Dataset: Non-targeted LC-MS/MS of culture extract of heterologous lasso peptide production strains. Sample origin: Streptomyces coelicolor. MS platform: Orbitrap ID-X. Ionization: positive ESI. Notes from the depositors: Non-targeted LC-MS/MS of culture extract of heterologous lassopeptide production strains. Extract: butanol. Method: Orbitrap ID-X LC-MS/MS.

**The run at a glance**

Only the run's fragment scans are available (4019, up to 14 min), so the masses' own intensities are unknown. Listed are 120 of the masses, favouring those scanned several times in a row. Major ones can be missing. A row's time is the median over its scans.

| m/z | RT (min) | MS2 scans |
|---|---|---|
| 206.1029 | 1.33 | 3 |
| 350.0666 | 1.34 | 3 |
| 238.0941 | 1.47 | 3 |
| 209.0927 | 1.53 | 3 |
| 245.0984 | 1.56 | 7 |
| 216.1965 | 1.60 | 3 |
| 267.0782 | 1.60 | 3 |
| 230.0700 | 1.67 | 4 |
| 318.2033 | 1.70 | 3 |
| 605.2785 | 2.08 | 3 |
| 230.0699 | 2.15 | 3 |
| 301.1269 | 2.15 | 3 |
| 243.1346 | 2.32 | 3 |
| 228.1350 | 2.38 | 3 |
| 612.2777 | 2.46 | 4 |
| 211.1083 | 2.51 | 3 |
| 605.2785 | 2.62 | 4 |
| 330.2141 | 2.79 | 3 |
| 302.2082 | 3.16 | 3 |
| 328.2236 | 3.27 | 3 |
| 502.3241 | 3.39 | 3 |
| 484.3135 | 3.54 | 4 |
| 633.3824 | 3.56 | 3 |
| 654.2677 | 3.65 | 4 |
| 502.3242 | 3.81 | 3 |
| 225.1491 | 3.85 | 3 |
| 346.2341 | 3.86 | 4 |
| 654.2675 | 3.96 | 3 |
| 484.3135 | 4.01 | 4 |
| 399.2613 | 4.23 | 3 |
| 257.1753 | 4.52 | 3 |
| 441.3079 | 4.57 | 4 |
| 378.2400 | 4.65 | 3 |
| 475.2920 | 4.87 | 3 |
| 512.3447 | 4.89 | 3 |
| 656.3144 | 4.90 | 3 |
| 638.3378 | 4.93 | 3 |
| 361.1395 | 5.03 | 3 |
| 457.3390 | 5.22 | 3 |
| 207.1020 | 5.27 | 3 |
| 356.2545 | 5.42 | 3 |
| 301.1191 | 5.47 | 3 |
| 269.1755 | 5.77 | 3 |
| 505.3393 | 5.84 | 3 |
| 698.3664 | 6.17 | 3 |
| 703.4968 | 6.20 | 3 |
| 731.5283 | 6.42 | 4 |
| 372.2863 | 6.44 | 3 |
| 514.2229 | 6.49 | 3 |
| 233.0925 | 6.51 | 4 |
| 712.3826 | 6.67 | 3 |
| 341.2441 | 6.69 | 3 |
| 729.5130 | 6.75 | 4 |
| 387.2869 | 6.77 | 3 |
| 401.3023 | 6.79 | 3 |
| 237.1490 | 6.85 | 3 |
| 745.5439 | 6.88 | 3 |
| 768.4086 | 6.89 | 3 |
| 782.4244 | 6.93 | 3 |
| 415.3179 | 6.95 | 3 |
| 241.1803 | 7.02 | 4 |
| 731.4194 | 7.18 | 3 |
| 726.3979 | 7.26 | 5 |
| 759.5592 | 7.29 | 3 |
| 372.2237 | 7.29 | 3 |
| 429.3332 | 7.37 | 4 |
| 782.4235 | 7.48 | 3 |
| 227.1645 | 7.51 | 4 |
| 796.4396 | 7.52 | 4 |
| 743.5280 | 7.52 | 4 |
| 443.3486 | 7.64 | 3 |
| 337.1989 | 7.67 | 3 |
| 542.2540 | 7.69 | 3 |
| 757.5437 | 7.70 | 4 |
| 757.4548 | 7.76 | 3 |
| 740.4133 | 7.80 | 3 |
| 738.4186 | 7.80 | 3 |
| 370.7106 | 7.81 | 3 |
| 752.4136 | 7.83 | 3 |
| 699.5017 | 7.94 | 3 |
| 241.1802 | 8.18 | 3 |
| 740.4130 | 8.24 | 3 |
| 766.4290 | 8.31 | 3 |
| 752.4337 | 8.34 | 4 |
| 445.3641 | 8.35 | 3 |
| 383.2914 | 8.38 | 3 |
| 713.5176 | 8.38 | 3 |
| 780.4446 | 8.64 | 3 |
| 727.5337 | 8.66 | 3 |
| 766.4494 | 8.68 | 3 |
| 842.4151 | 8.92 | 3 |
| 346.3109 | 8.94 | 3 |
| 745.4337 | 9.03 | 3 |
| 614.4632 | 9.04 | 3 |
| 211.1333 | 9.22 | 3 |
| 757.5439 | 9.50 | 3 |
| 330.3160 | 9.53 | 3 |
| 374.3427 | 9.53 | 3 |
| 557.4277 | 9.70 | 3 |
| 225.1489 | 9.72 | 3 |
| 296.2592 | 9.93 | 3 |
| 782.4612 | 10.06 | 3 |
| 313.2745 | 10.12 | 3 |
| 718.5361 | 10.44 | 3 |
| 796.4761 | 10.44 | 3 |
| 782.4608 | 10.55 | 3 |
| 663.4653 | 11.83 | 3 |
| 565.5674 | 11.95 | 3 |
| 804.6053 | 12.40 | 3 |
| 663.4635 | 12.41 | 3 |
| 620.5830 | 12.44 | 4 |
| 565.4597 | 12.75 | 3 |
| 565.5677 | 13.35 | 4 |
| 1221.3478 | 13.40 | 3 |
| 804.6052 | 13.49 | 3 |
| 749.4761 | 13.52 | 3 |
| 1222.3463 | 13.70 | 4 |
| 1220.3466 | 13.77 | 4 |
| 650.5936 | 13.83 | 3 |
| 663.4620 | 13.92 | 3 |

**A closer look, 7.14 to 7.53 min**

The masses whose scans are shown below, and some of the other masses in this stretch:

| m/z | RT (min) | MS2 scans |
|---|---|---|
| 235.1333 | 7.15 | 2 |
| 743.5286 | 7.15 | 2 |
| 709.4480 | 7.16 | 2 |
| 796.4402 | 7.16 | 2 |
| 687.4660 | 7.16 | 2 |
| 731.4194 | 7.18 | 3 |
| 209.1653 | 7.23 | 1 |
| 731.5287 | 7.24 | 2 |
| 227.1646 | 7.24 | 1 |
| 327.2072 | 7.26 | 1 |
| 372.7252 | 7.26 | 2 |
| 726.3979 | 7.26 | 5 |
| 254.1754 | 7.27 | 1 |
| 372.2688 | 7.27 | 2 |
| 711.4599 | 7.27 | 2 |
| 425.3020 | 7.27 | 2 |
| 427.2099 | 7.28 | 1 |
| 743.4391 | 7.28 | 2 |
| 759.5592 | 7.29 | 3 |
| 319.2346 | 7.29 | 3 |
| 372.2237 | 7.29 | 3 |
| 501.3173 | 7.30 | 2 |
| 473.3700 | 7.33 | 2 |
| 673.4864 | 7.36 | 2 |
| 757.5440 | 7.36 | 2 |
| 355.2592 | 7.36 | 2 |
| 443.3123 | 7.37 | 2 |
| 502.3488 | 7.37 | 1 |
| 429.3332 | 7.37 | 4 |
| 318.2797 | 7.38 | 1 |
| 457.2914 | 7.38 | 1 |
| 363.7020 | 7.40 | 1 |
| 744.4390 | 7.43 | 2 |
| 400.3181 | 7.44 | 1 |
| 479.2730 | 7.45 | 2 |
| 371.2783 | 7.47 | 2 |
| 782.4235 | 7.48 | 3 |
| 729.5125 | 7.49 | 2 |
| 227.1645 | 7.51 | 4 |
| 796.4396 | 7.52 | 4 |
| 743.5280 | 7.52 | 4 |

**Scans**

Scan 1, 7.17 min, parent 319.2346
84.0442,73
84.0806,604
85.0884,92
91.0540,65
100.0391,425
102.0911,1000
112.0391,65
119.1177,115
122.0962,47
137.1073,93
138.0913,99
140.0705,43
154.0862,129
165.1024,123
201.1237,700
Ion C14H31N4O4+, likely [M+H]+ of C14H30N4O4; structure open.
Possible structures for C14H30N4O4 [M+H]+ (probability): 17% NCCCCCN(O)C(=O)CCC(=O)NCCCCCNO (in silico) | 4% NCCCCCN(O)C(=O)CCC(=O)N(O)CCCCCN (in silico) | 79% none of these
Annotated peaks: m/z 84.0442 C4H6NO+ | m/z 84.0806 C5H10N+ | m/z 91.0540 C7H7+ | m/z 100.0391 C4H6NO2+ | m/z 102.0911 C5H12NO+ | m/z 112.0391 C5H6NO2+ | m/z 119.1177 C5H15N2O+ | m/z 122.0962 C8H12N+ | m/z 137.1073 C8H13N2+ | m/z 138.0913 C8H12NO+ | m/z 140.0705 C7H10NO2+ | m/z 154.0862 C8H12NO2+ | m/z 165.1024 C9H13N2O+ | m/z 201.1237 C9H17N2O3+

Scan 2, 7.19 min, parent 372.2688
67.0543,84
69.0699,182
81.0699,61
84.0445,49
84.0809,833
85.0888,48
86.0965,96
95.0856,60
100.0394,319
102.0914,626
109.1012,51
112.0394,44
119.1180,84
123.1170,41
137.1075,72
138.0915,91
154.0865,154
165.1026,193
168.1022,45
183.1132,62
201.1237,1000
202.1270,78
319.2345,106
Low-mass fragments fit 165.1026 C9H13N2O+, 154.0865 C8H12NO2+, 138.0915 C8H12NO+, 137.1075 C8H13N2+, 119.1180 C5H15N2O+, 109.1012 C8H13+, 102.0914 C5H12NO+, 100.0394 C4H6NO2+, 95.0856 C7H11+, 86.0965 C5H12N+, 84.0809 C5H10N+, 81.0699 C6H9+, 69.0699 C5H9+, 67.0543 C5H7+.

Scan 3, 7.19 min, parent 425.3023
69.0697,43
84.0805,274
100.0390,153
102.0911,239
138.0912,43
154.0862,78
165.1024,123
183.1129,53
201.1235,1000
Ranked ion formulas (unconfirmed): C23H41N2O5+, score 0.80. If right, neutral C23H40N2O5, [M+H]+. Assuming C23H41N2O5+: assigned product ions: 201.1235 C9H17N2O3+, 183.1129 C9H15N2O2+, 165.1024 C9H13N2O+, 154.0862 C8H12NO2+, 138.0912 C8H12NO+, 102.0911 C5H12NO+, 100.0390 C4H6NO2+, 84.0805 C5H10N+, 69.0697 C5H9+.

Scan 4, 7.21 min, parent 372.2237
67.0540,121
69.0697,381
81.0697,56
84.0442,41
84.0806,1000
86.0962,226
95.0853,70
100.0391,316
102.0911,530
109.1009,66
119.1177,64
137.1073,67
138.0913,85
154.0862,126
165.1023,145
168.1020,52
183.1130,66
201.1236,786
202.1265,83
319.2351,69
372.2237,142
Low-mass fragments fit 165.1023 C9H13N2O+, 154.0862 C8H12NO2+, 138.0913 C8H12NO+, 137.1073 C8H13N2+, 119.1177 C5H15N2O+, 109.1009 C8H13+, 102.0911 C5H12NO+, 100.0391 C4H6NO2+, 95.0853 C7H11+, 86.0962 C5H12N+, 84.0806 C5H10N+, 81.0697 C6H9+, 69.0697 C5H9+, 67.0540 C5H7+.

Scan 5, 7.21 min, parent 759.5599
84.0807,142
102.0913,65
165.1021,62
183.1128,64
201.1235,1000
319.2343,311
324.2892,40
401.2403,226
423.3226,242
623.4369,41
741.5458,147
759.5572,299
Ranked ion formulas (unconfirmed): C38H75N6O9+, score 0.57. If right, neutral C38H74N6O9, [M+H]+. Assuming C38H75N6O9+: fragments: 741.5458 C38H73N6O8+, 423.3226 C24H43N2O4+, 401.2403 C18H33N4O6+, 324.2892 C20H38NO2+, 319.2343 C14H31N4O4+, 201.1235 C9H17N2O3+, 183.1128 C9H15N2O2+, 165.1021 C9H13N2O+, 102.0913 C5H12NO+, 84.0807 C5H10N+.

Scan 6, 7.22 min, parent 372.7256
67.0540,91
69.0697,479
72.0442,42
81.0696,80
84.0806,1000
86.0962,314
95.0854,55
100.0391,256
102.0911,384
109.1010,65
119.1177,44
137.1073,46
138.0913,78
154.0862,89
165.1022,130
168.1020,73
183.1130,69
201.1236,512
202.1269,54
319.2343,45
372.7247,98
Low-mass fragments fit 165.1022 C9H13N2O+, 154.0862 C8H12NO2+, 138.0913 C8H12NO+, 109.1010 C8H13+, 102.0911 C5H12NO+, 100.0391 C4H6NO2+, 95.0854 C7H11+, 86.0962 C5H12N+, 84.0806 C5H10N+, 81.0696 C6H9+, 69.0697 C5H9+, 67.0540 C5H7+.

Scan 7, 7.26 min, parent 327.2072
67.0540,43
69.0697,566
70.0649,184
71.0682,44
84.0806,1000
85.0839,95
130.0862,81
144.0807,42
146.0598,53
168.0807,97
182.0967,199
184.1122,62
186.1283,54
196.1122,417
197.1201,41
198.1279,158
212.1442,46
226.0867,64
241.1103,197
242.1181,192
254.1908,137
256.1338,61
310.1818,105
Ion C20H27N2O2+, likely [M+H]+ of C20H26N2O2; structure open.
Annotated peaks: m/z 67.0540 C5H7+ | m/z 69.0697 C5H9+ | m/z 70.0649 C4H8N+ | m/z 84.0806 C5H10N+ | m/z 130.0862 C6H12NO2+ | m/z 144.0807 C10H10N+ | m/z 146.0598 C9H8NO+ | m/z 168.0807 C12H10N+ | m/z 182.0967 C13H12N+ | m/z 184.1122 C13H14N+ | m/z 186.1283 C13H16N+ | m/z 196.1122 C14H14N+ | m/z 198.1279 C14H16N+ | m/z 212.1442 C15H18N+ | m/z 226.0867 C14H12NO2+ | m/z 241.1103 C15H15NO2+• | m/z 242.1181 C15H16NO2+ (C5H11N lost) | m/z 254.1908 C18H24N+ (C2H3NO2 lost) | m/z 256.1338 C16H18NO2+ (C4H9N lost)

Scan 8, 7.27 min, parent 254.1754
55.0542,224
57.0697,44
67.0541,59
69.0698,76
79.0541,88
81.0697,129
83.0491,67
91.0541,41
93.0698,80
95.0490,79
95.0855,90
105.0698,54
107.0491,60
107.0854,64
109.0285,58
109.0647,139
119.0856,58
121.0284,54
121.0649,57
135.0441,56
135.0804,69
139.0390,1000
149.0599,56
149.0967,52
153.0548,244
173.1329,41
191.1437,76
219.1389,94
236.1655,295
Ion formula C14H24NO3+; adduct and structure open.
Annotated peaks: m/z 55.0542 C4H7+ | m/z 57.0697 C4H9+ | m/z 67.0541 C5H7+ | m/z 69.0698 C5H9+ | m/z 79.0541 C6H7+ | m/z 81.0697 C6H9+ | m/z 83.0491 C5H7O+ | m/z 91.0541 C7H7+ | m/z 93.0698 C7H9+ | m/z 95.0490 C6H7O+ | m/z 95.0855 C7H11+ | m/z 105.0698 C8H9+ | m/z 107.0491 C7H7O+ | m/z 107.0854 C8H11+ | m/z 109.0285 C6H5O2+ | m/z 109.0647 C7H9O+ | m/z 119.0856 C9H11+ | m/z 121.0284 C7H5O2+ | m/z 121.0649 C8H9O+ | m/z 135.0441 C8H7O2+ | m/z 135.0804 C9H11O+ | m/z 139.0390 C7H7O3+ | m/z 149.0967 C10H13O+ | m/z 153.0548 C8H9O3+ | m/z 173.1329 C13H17+ | m/z 191.1437 C13H19O+ (CH5NO2 lost) | m/z 219.1389 C14H19O2+ (H2O + NH3 lost) | m/z 236.1655 C14H22NO2+ (H2O lost)

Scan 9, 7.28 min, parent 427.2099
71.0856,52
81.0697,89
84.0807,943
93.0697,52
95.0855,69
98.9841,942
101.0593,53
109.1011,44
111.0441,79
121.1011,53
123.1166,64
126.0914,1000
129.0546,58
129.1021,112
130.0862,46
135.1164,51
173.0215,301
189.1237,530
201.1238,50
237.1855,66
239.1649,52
Low-mass fragments fit 135.1164 C10H15+, 129.1021 C6H13N2O+, 129.0546 C6H9O3+, 126.0914 C7H12NO+, 123.1166 C9H15+, 121.1011 C9H13+, 111.0441 C6H7O2+, 95.0855 C7H11+, 93.0697 C7H9+, 84.0807 C5H10N+, 81.0697 C6H9+, 71.0856 C5H11+.

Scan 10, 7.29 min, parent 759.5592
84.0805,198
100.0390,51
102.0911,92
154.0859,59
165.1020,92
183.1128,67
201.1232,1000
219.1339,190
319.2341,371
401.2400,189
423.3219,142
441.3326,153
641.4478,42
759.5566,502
Low-mass fragments fit 100.0390 C4H6NO2+, 84.0805 C5H10N+.

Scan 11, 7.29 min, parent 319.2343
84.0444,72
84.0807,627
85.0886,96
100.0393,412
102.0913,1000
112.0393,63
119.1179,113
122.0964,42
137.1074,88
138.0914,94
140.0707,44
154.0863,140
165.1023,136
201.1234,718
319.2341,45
Ion C14H31N4O4+, likely [M+H]+ of C14H30N4O4; structure open.
Possible structures for C14H30N4O4 [M+H]+ (probability): 17% NCCCCCN(O)C(=O)CCC(=O)NCCCCCNO (in silico) | 4% NCCCCCN(O)C(=O)CCC(=O)N(O)CCCCCN (in silico) | 79% none of these
Annotated peaks: m/z 84.0444 C4H6NO+ | m/z 84.0807 C5H10N+ | m/z 100.0393 C4H6NO2+ | m/z 102.0913 C5H12NO+ | m/z 112.0393 C5H6NO2+ | m/z 119.1179 C5H15N2O+ | m/z 122.0964 C8H12N+ | m/z 137.1074 C8H13N2+ | m/z 138.0914 C8H12NO+ | m/z 140.0707 C7H10NO2+ | m/z 154.0863 C8H12NO2+ | m/z 165.1023 C9H13N2O+ | m/z 201.1234 C9H17N2O3+ | m/z 319.2341 C14H31N4O4+ (precursor)

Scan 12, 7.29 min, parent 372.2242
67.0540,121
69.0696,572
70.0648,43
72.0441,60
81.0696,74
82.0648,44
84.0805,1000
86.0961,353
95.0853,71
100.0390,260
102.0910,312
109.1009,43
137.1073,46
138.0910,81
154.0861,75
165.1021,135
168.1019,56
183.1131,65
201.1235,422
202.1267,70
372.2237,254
Ranked ion formulas (unconfirmed): C16H30N5O5+, score 0.12. Low-mass fragments fit 165.1021 C9H13N2O+, 154.0861 C8H12NO2+, 100.0390 C4H6NO2+, 95.0853 C7H11+, 86.0961 C5H12N+, 84.0805 C5H10N+, 81.0696 C6H9+, 72.0441 C3H6NO+, 69.0696 C5H9+, 67.0540 C5H7+.

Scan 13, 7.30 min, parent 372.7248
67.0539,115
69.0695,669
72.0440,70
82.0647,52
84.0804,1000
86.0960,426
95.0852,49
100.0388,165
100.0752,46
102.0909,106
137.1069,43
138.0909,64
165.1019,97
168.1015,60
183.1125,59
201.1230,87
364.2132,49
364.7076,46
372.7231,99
Low-mass fragments fit 100.0388 C4H6NO2+, 86.0960 C5H12N+, 84.0804 C5H10N+, 82.0647 C5H8N+, 72.0440 C3H6NO+, 69.0695 C5H9+, 67.0539 C5H7+.

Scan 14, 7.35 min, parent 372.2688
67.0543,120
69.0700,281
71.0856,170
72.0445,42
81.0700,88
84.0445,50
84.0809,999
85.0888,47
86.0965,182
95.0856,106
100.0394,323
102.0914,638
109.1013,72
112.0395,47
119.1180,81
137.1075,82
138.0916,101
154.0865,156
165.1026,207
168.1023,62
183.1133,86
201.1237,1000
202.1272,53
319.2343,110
Low-mass fragments fit 168.1023 C9H14NO2+, 165.1026 C9H13N2O+, 154.0865 C8H12NO2+, 138.0916 C8H12NO+, 137.1075 C8H13N2+, 119.1180 C5H15N2O+, 109.1013 C8H13+, 102.0914 C5H12NO+, 100.0394 C4H6NO2+, 95.0856 C7H11+, 86.0965 C5H12N+, 84.0809 C5H10N+, 84.0445 C4H6NO+, 81.0700 C6H9+, 71.0856 C5H11+, 69.0700 C5H9+, 67.0543 C5H7+.

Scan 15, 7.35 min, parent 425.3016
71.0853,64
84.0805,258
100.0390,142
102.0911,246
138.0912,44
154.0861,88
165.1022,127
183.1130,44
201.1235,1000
Ion formula C23H41N2O5+; adduct and structure open. This ion alone may not settle the call.
Annotated peaks: m/z 71.0853 C5H11+ | m/z 84.0805 C5H10N+ | m/z 100.0390 C4H6NO2+ | m/z 102.0911 C5H12NO+ | m/z 138.0912 C8H12NO+ | m/z 154.0861 C8H12NO2+ | m/z 165.1022 C9H13N2O+ | m/z 183.1130 C9H15N2O2+ | m/z 201.1235 C9H17N2O3+

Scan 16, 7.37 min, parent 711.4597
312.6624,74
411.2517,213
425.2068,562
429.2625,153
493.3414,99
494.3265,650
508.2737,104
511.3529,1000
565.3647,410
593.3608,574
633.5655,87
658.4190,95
Ranked ion formulas (unconfirmed): C41H63N2O8+, score 0.19.

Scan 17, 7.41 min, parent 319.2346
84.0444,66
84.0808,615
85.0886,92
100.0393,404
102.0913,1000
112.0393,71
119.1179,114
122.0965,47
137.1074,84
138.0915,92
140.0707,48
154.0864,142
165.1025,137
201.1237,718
Ion C14H31N4O4+, likely [M+H]+ of C14H30N4O4; structure open.
Possible structures for C14H30N4O4 [M+H]+ (probability): 17% NCCCCCN(O)C(=O)CCC(=O)NCCCCCNO (in silico) | 4% NCCCCCN(O)C(=O)CCC(=O)N(O)CCCCCN (in silico) | 79% none of these
Annotated peaks: m/z 84.0444 C4H6NO+ | m/z 84.0808 C5H10N+ | m/z 100.0393 C4H6NO2+ | m/z 102.0913 C5H12NO+ | m/z 112.0393 C5H6NO2+ | m/z 119.1179 C5H15N2O+ | m/z 122.0965 C8H12N+ | m/z 137.1074 C8H13N2+ | m/z 138.0915 C8H12NO+ | m/z 140.0707 C7H10NO2+ | m/z 154.0864 C8H12NO2+ | m/z 165.1025 C9H13N2O+ | m/z 201.1237 C9H17N2O3+

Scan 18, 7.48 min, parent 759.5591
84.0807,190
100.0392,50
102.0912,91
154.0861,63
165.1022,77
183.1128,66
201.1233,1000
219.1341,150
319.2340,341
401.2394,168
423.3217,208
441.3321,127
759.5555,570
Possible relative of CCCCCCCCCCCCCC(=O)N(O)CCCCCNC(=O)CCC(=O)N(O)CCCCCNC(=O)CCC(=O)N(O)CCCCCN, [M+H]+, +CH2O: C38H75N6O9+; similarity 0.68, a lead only. Ranked ion formulas (unconfirmed): C38H75N6O9+, score 0.18. Low-mass fragments fit 165.1022 C9H13N2O+, 154.0861 C8H12NO2+, 102.0912 C5H12NO+, 84.0807 C5H10N+.

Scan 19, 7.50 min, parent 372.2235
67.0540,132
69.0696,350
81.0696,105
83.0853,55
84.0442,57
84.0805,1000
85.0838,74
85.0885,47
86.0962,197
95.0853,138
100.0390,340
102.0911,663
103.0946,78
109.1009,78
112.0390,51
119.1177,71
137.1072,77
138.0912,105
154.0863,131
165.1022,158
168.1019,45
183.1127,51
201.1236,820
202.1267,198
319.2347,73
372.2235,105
Low-mass fragments fit 165.1022 C9H13N2O+, 154.0863 C8H12NO2+, 138.0912 C8H12NO+, 137.1072 C8H13N2+, 119.1177 C5H15N2O+, 112.0390 C5H6NO2+, 109.1009 C8H13+, 100.0390 C4H6NO2+, 95.0853 C7H11+, 86.0962 C5H12N+, 84.0805 C5H10N+, 84.0442 C4H6NO+, 83.0853 C6H11+, 81.0696 C6H9+, 69.0696 C5H9+, 67.0540 C5H7+.

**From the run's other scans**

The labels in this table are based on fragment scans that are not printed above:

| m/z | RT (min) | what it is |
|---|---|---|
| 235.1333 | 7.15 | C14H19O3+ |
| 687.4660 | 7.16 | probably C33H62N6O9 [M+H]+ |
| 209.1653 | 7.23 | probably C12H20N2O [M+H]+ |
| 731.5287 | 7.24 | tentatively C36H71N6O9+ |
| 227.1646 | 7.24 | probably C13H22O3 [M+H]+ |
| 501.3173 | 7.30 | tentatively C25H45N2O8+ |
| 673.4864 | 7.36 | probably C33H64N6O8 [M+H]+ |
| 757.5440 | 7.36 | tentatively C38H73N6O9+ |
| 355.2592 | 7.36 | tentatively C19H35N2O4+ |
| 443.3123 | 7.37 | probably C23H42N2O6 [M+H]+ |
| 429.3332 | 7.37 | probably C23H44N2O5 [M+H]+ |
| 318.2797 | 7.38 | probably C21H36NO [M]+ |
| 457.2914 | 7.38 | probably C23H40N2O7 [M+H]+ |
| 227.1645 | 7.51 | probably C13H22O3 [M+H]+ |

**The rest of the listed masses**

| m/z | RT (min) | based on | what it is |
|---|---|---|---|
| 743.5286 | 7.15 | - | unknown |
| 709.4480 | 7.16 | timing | probably [M+Na]+ of the molecule that gives 687.4660 (C33H62N6O9) |
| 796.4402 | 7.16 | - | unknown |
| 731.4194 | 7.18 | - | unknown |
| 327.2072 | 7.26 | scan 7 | probably C20H26N2O2 [M+H]+ |
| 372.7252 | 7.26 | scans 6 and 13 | unknown |
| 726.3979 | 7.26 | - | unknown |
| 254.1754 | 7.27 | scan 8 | C14H24NO3+ |
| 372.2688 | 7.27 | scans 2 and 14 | unknown |
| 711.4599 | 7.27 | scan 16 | unknown |
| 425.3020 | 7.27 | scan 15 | probably C23H41N2O5+ |
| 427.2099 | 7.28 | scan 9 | unknown |
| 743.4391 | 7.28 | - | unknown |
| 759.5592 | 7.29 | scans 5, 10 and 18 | unknown |
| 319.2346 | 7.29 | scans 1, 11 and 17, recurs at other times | probably C14H30N4O4 [M+H]+ (perhaps background, or a peak's tail) |
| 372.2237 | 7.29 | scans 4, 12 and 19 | unknown |
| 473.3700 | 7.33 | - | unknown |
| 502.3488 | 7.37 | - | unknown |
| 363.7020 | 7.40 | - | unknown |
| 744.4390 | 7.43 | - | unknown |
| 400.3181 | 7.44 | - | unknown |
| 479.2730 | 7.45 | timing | probably [M+Na]+ of the molecule that gives 457.2914 (C23H40N2O7) |
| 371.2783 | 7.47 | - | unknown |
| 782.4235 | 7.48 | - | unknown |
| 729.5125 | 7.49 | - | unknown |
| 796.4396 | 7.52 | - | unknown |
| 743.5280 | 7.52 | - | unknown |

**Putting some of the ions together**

- At 7.16 min, 2 masses probably come from one molecule, C33H62N6O9: 687.4660 [M+H]+ and 709.4480 [M+Na]+.
- At 7.38 min, 2 masses probably come from one molecule, C23H40N2O7: 457.2914 [M+H]+ and 479.2730 [M+Na]+.